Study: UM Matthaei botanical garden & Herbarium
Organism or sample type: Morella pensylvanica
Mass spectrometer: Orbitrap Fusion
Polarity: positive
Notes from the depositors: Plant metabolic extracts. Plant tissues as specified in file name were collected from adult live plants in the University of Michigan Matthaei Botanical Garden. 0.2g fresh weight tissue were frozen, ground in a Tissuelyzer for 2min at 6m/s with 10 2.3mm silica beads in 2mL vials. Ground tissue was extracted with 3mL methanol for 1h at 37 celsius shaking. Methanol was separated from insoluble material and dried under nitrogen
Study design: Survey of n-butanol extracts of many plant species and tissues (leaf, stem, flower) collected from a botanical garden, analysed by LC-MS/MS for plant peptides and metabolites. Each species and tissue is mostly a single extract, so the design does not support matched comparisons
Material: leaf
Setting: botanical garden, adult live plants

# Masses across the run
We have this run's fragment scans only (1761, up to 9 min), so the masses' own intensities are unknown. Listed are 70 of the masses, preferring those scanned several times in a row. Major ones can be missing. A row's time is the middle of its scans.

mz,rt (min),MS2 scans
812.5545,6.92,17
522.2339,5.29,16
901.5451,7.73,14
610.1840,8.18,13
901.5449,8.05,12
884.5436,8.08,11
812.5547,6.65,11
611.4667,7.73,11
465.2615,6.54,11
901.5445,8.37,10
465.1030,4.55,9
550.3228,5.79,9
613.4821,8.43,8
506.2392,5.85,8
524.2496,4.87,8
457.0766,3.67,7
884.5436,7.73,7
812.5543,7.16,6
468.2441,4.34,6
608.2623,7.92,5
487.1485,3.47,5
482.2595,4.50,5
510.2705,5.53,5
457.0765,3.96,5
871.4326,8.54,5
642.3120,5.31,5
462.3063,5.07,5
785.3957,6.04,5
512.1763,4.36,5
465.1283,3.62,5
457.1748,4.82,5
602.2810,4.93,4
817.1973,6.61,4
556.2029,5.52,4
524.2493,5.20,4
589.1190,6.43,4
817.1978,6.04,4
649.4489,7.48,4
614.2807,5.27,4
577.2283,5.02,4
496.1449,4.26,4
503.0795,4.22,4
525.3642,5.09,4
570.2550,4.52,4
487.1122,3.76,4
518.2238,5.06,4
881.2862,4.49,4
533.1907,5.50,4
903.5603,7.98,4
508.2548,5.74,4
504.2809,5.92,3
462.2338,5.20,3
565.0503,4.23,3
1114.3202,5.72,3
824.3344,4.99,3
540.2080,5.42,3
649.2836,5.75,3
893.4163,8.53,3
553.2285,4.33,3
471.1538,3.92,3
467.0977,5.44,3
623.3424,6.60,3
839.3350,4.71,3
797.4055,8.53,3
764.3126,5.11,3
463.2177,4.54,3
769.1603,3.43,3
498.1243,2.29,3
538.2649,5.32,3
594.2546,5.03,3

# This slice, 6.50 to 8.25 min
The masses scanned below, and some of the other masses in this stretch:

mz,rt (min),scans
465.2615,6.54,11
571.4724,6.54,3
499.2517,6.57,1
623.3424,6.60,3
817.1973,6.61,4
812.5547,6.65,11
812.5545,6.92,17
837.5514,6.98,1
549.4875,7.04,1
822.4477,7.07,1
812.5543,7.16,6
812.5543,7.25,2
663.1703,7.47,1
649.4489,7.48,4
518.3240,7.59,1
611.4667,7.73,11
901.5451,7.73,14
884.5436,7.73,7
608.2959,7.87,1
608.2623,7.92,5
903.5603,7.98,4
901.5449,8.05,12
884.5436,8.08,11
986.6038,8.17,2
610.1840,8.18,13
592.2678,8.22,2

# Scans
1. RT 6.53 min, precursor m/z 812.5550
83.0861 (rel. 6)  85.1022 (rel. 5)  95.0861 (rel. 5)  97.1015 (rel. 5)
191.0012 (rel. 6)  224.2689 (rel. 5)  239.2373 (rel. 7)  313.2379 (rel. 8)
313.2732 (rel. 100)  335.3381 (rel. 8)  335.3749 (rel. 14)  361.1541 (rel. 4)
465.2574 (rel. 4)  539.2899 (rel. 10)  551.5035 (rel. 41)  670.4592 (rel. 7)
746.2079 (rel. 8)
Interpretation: SQDG 16:0_16:0, C41H78O12S, [M+NH4]+; sulfoquinovosyldiacylglycerol by its class-specific fragments.
Peak assignments:
- m/z 670.4592 C33H68NO10S+
- m/z 551.5035 C35H67O4+
- m/z 539.2899 C25H47O10S+
- m/z 361.1541 C13H29O9S+
- m/z 313.2732 C19H37O3+
- m/z 313.2379 C18H33O4+
- m/z 239.2373 C16H31O+
- m/z 191.0012 C6H7O5S+
- m/z 97.1015 C7H13+
- m/z 95.0861 C7H11+
- m/z 85.1022 C6H13+
- m/z 83.0861 C6H11+

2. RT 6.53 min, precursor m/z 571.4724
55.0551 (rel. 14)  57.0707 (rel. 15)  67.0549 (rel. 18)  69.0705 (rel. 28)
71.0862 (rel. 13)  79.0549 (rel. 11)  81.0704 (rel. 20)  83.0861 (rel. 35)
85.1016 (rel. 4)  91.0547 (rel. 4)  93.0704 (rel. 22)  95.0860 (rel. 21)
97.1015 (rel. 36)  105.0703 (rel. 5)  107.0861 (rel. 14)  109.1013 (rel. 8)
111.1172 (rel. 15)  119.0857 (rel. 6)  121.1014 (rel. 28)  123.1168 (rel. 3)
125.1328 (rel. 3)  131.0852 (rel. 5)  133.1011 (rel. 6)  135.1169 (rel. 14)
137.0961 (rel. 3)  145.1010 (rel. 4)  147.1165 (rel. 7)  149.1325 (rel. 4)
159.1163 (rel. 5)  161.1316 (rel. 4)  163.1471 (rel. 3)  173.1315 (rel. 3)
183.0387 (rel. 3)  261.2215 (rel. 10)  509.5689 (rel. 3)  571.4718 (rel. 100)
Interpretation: Composition C37H63O4+; not identified further. Class: Glycerolipids.
Peak assignments:
- m/z 571.4718 C37H63O4+ (precursor)
- m/z 261.2215 C18H29O+
- m/z 159.1163 C12H15+
- m/z 149.1325 C11H17+
- m/z 147.1165 C11H15+
- m/z 145.1010 C11H13+
- m/z 137.0961 C9H13O+
- m/z 135.1169 C10H15+
- m/z 133.1011 C10H13+
- m/z 131.0852 C10H11+
- m/z 125.1328 C9H17+
- m/z 123.1168 C9H15+
- m/z 121.1014 C9H13+
- m/z 119.0857 C9H11+
- m/z 111.1172 C8H15+
- m/z 109.1013 C8H13+
- m/z 107.0861 C8H11+
- m/z 105.0703 C8H9+
- m/z 97.1015 C7H13+
- m/z 95.0860 C7H11+
- m/z 93.0704 C7H9+
- m/z 91.0547 C7H7+
- m/z 85.1016 C6H13+
- m/z 83.0861 C6H11+
- m/z 81.0704 C6H9+
- m/z 79.0549 C6H7+
- m/z 71.0862 C5H11+
- m/z 69.0705 C5H9+
- m/z 67.0549 C5H7+
- m/z 57.0707 C4H9+
- m/z 55.0551 C4H7+

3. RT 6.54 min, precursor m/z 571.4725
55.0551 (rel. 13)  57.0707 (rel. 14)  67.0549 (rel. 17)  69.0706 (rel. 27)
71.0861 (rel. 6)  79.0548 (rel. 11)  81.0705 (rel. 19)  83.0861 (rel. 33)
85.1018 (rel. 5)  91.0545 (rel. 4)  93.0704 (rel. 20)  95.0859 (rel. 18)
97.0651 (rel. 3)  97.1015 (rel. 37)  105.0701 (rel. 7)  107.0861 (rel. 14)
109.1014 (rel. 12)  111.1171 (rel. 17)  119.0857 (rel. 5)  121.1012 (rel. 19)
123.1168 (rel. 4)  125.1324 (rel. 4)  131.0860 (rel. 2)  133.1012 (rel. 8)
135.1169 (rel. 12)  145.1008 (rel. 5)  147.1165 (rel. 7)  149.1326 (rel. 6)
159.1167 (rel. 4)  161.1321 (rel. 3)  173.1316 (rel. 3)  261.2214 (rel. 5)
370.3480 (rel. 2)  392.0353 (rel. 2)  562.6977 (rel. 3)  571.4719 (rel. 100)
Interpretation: Composition C37H63O4+; not identified further. Class: Glycerolipids.
Peak assignments:
- m/z 571.4719 C37H63O4+ (precursor)
- m/z 261.2214 C18H29O+
- m/z 161.1321 C12H17+
- m/z 159.1167 C12H15+
- m/z 149.1326 C11H17+
- m/z 147.1165 C11H15+
- m/z 145.1008 C11H13+
- m/z 135.1169 C10H15+
- m/z 133.1012 C10H13+
- m/z 131.0860 C10H11+
- m/z 125.1324 C9H17+
- m/z 123.1168 C9H15+
- m/z 121.1012 C9H13+
- m/z 119.0857 C9H11+
- m/z 111.1171 C8H15+
- m/z 109.1014 C8H13+
- m/z 107.0861 C8H11+
- m/z 105.0701 C8H9+
- m/z 97.1015 C7H13+
- m/z 97.0651 C6H9O+
- m/z 95.0859 C7H11+
- m/z 93.0704 C7H9+
- m/z 91.0545 C7H7+
- m/z 85.1018 C6H13+
- m/z 83.0861 C6H11+
- m/z 81.0705 C6H9+
- m/z 79.0548 C6H7+
- m/z 71.0861 C5H11+
- m/z 69.0706 C5H9+
- m/z 67.0549 C5H7+
- m/z 57.0707 C4H9+
- m/z 55.0551 C4H7+

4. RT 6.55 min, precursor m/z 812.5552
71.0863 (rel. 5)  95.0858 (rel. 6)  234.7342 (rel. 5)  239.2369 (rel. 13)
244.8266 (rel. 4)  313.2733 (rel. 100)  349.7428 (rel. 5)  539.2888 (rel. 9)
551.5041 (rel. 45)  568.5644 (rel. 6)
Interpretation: [M+NH4]+ of SQDG 16:0_16:0, C41H78O12S (rule-based lipid annotation).
Peak assignments:
- m/z 568.5644 C36H74NO3+
- m/z 551.5041 C35H67O4+
- m/z 539.2888 C25H47O10S+
- m/z 313.2733 C19H37O3+
- m/z 239.2369 C16H31O+
- m/z 95.0858 C7H11+
- m/z 71.0863 C5H11+

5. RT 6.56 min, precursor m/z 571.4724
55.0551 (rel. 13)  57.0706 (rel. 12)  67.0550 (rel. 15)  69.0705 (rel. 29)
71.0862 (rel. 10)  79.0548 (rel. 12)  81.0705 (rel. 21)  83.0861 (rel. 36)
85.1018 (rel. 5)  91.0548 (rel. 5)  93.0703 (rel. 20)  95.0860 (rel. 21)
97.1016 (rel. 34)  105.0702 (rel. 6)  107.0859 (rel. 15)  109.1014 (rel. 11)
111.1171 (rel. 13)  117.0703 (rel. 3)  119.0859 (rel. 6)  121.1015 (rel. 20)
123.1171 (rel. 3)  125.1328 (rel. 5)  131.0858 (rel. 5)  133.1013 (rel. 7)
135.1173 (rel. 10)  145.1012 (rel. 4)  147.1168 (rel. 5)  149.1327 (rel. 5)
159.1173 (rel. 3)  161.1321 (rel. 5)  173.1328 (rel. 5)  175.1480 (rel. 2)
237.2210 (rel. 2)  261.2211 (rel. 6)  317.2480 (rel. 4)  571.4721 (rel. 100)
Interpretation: Composition C37H63O4+; not identified further. Class: Glycerolipids.
Peak assignments:
- m/z 571.4721 C37H63O4+ (precursor)
- m/z 317.2480 C21H33O2+
- m/z 261.2211 C18H29O+
- m/z 237.2210 C16H29O+
- m/z 175.1480 C13H19+
- m/z 173.1328 C13H17+
- m/z 161.1321 C12H17+
- m/z 159.1173 C12H15+
- m/z 149.1327 C11H17+
- m/z 147.1168 C11H15+
- m/z 145.1012 C11H13+
- m/z 135.1173 C10H15+
- m/z 133.1013 C10H13+
- m/z 131.0858 C10H11+
- m/z 125.1328 C9H17+
- m/z 123.1171 C9H15+
- m/z 121.1015 C9H13+
- m/z 119.0859 C9H11+
- m/z 117.0703 C9H9+
- m/z 111.1171 C8H15+
- m/z 109.1014 C8H13+
- m/z 107.0859 C8H11+
- m/z 105.0702 C8H9+
- m/z 97.1016 C7H13+
- m/z 95.0860 C7H11+
- m/z 93.0703 C7H9+
- m/z 91.0548 C7H7+
- m/z 85.1018 C6H13+
- m/z 83.0861 C6H11+
- m/z 81.0705 C6H9+
- m/z 79.0548 C6H7+
- m/z 71.0862 C5H11+
- m/z 69.0705 C5H9+
- m/z 67.0550 C5H7+
- m/z 57.0706 C4H9+
- m/z 55.0551 C4H7+

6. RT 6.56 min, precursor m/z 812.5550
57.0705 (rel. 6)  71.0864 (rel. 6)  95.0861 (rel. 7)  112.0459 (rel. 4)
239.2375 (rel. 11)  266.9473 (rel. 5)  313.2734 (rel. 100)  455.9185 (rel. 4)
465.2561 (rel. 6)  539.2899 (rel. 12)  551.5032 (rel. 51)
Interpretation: Fragments are those of a sulfoquinovosyldiacylglycerol. Mass fits SQDG 16:0_16:0, C41H78O12S, as [M+NH4]+.
Peak assignments:
- m/z 551.5032 C35H67O4+
- m/z 539.2899 C25H47O10S+
- m/z 313.2734 C19H37O3+
- m/z 239.2375 C16H31O+
- m/z 95.0861 C7H11+
- m/z 71.0864 C5H11+
- m/z 57.0705 C4H9+

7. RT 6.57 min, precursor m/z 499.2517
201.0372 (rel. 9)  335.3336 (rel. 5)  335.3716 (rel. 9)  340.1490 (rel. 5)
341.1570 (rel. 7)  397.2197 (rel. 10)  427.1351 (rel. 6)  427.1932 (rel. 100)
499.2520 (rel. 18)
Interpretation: Tentative formulas, best first: C23H40NaO10+, score 0.47.

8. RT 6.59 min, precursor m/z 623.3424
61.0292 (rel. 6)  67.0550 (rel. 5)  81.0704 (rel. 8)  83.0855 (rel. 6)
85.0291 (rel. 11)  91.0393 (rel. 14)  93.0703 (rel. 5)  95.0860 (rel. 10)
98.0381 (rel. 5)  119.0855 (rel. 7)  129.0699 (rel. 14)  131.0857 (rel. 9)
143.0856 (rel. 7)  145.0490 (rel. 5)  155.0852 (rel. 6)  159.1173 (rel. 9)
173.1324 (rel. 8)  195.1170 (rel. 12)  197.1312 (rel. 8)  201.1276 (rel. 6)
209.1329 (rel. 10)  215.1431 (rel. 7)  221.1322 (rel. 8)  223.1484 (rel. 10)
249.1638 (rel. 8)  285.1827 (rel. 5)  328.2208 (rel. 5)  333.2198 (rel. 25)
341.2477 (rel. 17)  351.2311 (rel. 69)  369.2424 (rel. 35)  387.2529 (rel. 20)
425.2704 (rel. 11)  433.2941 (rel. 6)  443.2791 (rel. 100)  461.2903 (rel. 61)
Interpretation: Composition C33H51O11+; not identified further.
Peak assignments:
- m/z 461.2903 C27H41O6+
- m/z 443.2791 C27H39O5+
- m/z 433.2941 C26H41O5+
- m/z 425.2704 C27H37O4+
- m/z 387.2529 C24H35O4+
- m/z 369.2424 C24H33O3+
- m/z 351.2311 C24H31O2+
- m/z 341.2477 C23H33O2+
- m/z 249.1638 C19H21+
- m/z 223.1484 C17H19+
- m/z 221.1322 C17H17+
- m/z 215.1431 C15H19O+
- m/z 209.1329 C16H17+
- m/z 201.1276 C14H17O+
- m/z 195.1170 C15H15+
- m/z 173.1324 C13H17+
- m/z 159.1173 C12H15+
- m/z 155.0852 C12H11+
- m/z 145.0490 C6H9O4+
- m/z 143.0856 C11H11+
- m/z 131.0857 C10H11+
- m/z 129.0699 C10H9+
- m/z 119.0855 C9H11+
- m/z 95.0860 C7H11+
- m/z 93.0703 C7H9+
- m/z 91.0393 C3H7O3+
- m/z 85.0291 C4H5O2+
- m/z 83.0855 C6H11+
- m/z 81.0704 C6H9+
- m/z 67.0550 C5H7+
- m/z 61.0292 C2H5O2+

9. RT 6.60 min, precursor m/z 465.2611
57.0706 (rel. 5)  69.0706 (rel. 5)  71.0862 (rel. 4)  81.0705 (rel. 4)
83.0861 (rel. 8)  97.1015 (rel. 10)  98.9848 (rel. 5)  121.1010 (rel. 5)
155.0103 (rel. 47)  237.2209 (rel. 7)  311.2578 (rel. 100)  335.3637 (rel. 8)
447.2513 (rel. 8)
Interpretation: Tentatively the lipid LPG 16:1 (C22H43O9P, [M+H-H2O]+).
Peak assignments:
- m/z 447.2513 C22H40O7P+ (H2O lost)
- m/z 311.2578 C19H35O3+
- m/z 237.2209 C16H29O+
- m/z 155.0103 C3H8O5P+
- m/z 121.1010 C9H13+
- m/z 98.9848 H4O4P+
- m/z 97.1015 C7H13+
- m/z 83.0861 C6H11+
- m/z 81.0705 C6H9+
- m/z 71.0862 C5H11+
- m/z 69.0706 C5H9+
- m/z 57.0706 C4H9+

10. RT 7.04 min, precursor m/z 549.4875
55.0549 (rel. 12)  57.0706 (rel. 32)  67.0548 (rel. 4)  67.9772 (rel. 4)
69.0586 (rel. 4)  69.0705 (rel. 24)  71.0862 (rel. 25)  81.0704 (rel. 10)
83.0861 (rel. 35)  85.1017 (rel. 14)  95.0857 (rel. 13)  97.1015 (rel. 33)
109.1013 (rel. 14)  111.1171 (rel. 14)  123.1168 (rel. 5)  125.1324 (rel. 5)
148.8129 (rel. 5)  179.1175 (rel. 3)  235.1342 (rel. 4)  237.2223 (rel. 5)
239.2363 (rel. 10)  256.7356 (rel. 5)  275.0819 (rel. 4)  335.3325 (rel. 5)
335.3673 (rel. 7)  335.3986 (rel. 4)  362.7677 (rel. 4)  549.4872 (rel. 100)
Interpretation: Composition C35H65O4+; not identified further.
Peak assignments:
- m/z 549.4872 C35H65O4+ (precursor)
- m/z 335.3673 C24H47+
- m/z 335.3325 C23H43O+
- m/z 239.2363 C16H31O+
- m/z 237.2223 C16H29O+
- m/z 235.1342 C14H19O3+
- m/z 125.1324 C9H17+
- m/z 123.1168 C9H15+
- m/z 111.1171 C8H15+
- m/z 109.1013 C8H13+
- m/z 97.1015 C7H13+
- m/z 95.0857 C7H11+
- m/z 85.1017 C6H13+
- m/z 83.0861 C6H11+
- m/z 81.0704 C6H9+
- m/z 71.0862 C5H11+
- m/z 69.0705 C5H9+
- m/z 67.0548 C5H7+
- m/z 57.0706 C4H9+
- m/z 55.0549 C4H7+

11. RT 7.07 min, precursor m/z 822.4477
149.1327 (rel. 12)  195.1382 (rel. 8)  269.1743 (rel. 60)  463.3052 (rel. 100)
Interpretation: Likely formula C39H64O17 ([M+NH4]+, ion C39H68NO17+).
Peak assignments:
- m/z 463.3052 C27H43O6+
- m/z 269.1743 C15H25O4+
- m/z 195.1382 C12H19O2+
- m/z 149.1327 C11H17+

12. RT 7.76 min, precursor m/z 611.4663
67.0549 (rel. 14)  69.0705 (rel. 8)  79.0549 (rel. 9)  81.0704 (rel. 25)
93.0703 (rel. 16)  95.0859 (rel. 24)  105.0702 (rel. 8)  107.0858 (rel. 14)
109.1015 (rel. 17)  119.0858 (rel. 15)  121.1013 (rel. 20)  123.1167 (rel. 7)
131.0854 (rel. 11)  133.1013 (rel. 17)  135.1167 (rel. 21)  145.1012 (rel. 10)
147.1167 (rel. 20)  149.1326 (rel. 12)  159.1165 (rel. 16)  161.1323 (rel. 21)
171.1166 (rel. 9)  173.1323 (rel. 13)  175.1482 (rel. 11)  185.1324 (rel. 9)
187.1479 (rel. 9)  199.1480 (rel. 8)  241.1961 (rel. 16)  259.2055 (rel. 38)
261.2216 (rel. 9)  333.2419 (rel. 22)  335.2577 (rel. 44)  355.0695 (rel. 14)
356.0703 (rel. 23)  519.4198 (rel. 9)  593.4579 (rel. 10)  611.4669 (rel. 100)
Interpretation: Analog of DG 36:6; mass difference -2.0157, -H2. Formula C39H62O5, [M+H]+. The formula is firmer than the structure.
Peak assignments:
- m/z 611.4669 C39H63O5+ (precursor)
- m/z 335.2577 C21H35O3+
- m/z 333.2419 C21H33O3+
- m/z 261.2216 C18H29O+
- m/z 259.2055 C18H27O+
- m/z 199.1480 C15H19+
- m/z 187.1479 C14H19+
- m/z 185.1324 C14H17+
- m/z 175.1482 C13H19+
- m/z 173.1323 C13H17+
- m/z 171.1166 C13H15+
- m/z 161.1323 C12H17+
- m/z 159.1165 C12H15+
- m/z 149.1326 C11H17+
- m/z 147.1167 C11H15+
- m/z 145.1012 C11H13+
- m/z 135.1167 C10H15+
- m/z 133.1013 C10H13+
- m/z 131.0854 C10H11+
- m/z 123.1167 C9H15+
- m/z 121.1013 C9H13+
- m/z 119.0858 C9H11+
- m/z 109.1015 C8H13+
- m/z 107.0858 C8H11+
- m/z 105.0702 C8H9+
- m/z 95.0859 C7H11+
- m/z 93.0703 C7H9+
- m/z 81.0704 C6H9+
- m/z 79.0549 C6H7+
- m/z 69.0705 C5H9+
- m/z 67.0549 C5H7+

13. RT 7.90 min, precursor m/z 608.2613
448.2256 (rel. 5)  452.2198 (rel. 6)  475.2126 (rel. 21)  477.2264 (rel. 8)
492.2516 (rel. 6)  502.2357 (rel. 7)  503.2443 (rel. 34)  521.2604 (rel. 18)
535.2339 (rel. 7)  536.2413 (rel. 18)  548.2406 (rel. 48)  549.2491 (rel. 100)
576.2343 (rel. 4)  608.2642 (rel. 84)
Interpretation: Losses from the precursor: C2H4O2 to 548.2406. Tentative formulas, best first: C30H43NO10P+, score 0.09.

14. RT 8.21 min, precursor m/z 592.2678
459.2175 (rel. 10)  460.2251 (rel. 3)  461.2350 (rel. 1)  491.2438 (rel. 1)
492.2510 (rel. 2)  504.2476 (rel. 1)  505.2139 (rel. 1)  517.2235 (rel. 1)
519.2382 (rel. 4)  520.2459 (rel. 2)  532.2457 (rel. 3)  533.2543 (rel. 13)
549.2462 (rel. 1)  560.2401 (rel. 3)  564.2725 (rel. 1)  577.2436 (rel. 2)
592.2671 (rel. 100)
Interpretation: Losses from the precursor: CH4O to 560.2401, C2H4O2 to 532.2457, C5H8O4 to 460.2251. Tentative formulas, best first: C30H43NO9P+, score 0.11.

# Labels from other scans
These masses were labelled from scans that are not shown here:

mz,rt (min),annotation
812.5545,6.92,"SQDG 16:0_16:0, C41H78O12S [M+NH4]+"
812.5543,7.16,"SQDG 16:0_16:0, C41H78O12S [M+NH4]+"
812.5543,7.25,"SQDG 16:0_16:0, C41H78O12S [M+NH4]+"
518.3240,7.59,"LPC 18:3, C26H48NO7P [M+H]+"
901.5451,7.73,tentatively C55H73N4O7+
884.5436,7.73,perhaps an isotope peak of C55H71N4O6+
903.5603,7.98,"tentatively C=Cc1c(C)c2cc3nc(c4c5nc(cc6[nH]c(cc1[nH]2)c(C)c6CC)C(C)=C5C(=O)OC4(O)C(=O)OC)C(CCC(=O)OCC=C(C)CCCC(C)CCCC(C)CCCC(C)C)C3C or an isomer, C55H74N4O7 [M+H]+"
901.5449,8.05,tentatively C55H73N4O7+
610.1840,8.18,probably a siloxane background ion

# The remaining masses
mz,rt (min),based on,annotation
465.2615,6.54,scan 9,"tentatively LPG 16:1, C22H43O9P [M+H-H2O]+"
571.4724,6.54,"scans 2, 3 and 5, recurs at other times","C37H63O4+ (perhaps background, or a peak's tail)"
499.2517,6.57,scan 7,unlabelled
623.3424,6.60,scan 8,C33H51O11+
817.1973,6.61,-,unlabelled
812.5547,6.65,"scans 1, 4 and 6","SQDG 16:0_16:0, C41H78O12S [M+NH4]+"
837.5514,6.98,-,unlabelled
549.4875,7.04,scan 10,C35H65O4+
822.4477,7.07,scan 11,probably C39H64O17 [M+NH4]+
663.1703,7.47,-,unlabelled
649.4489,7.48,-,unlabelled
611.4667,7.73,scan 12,probably C39H62O5 [M+H]+
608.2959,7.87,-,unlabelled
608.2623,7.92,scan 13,unlabelled
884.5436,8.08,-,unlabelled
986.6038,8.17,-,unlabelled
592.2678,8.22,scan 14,unlabelled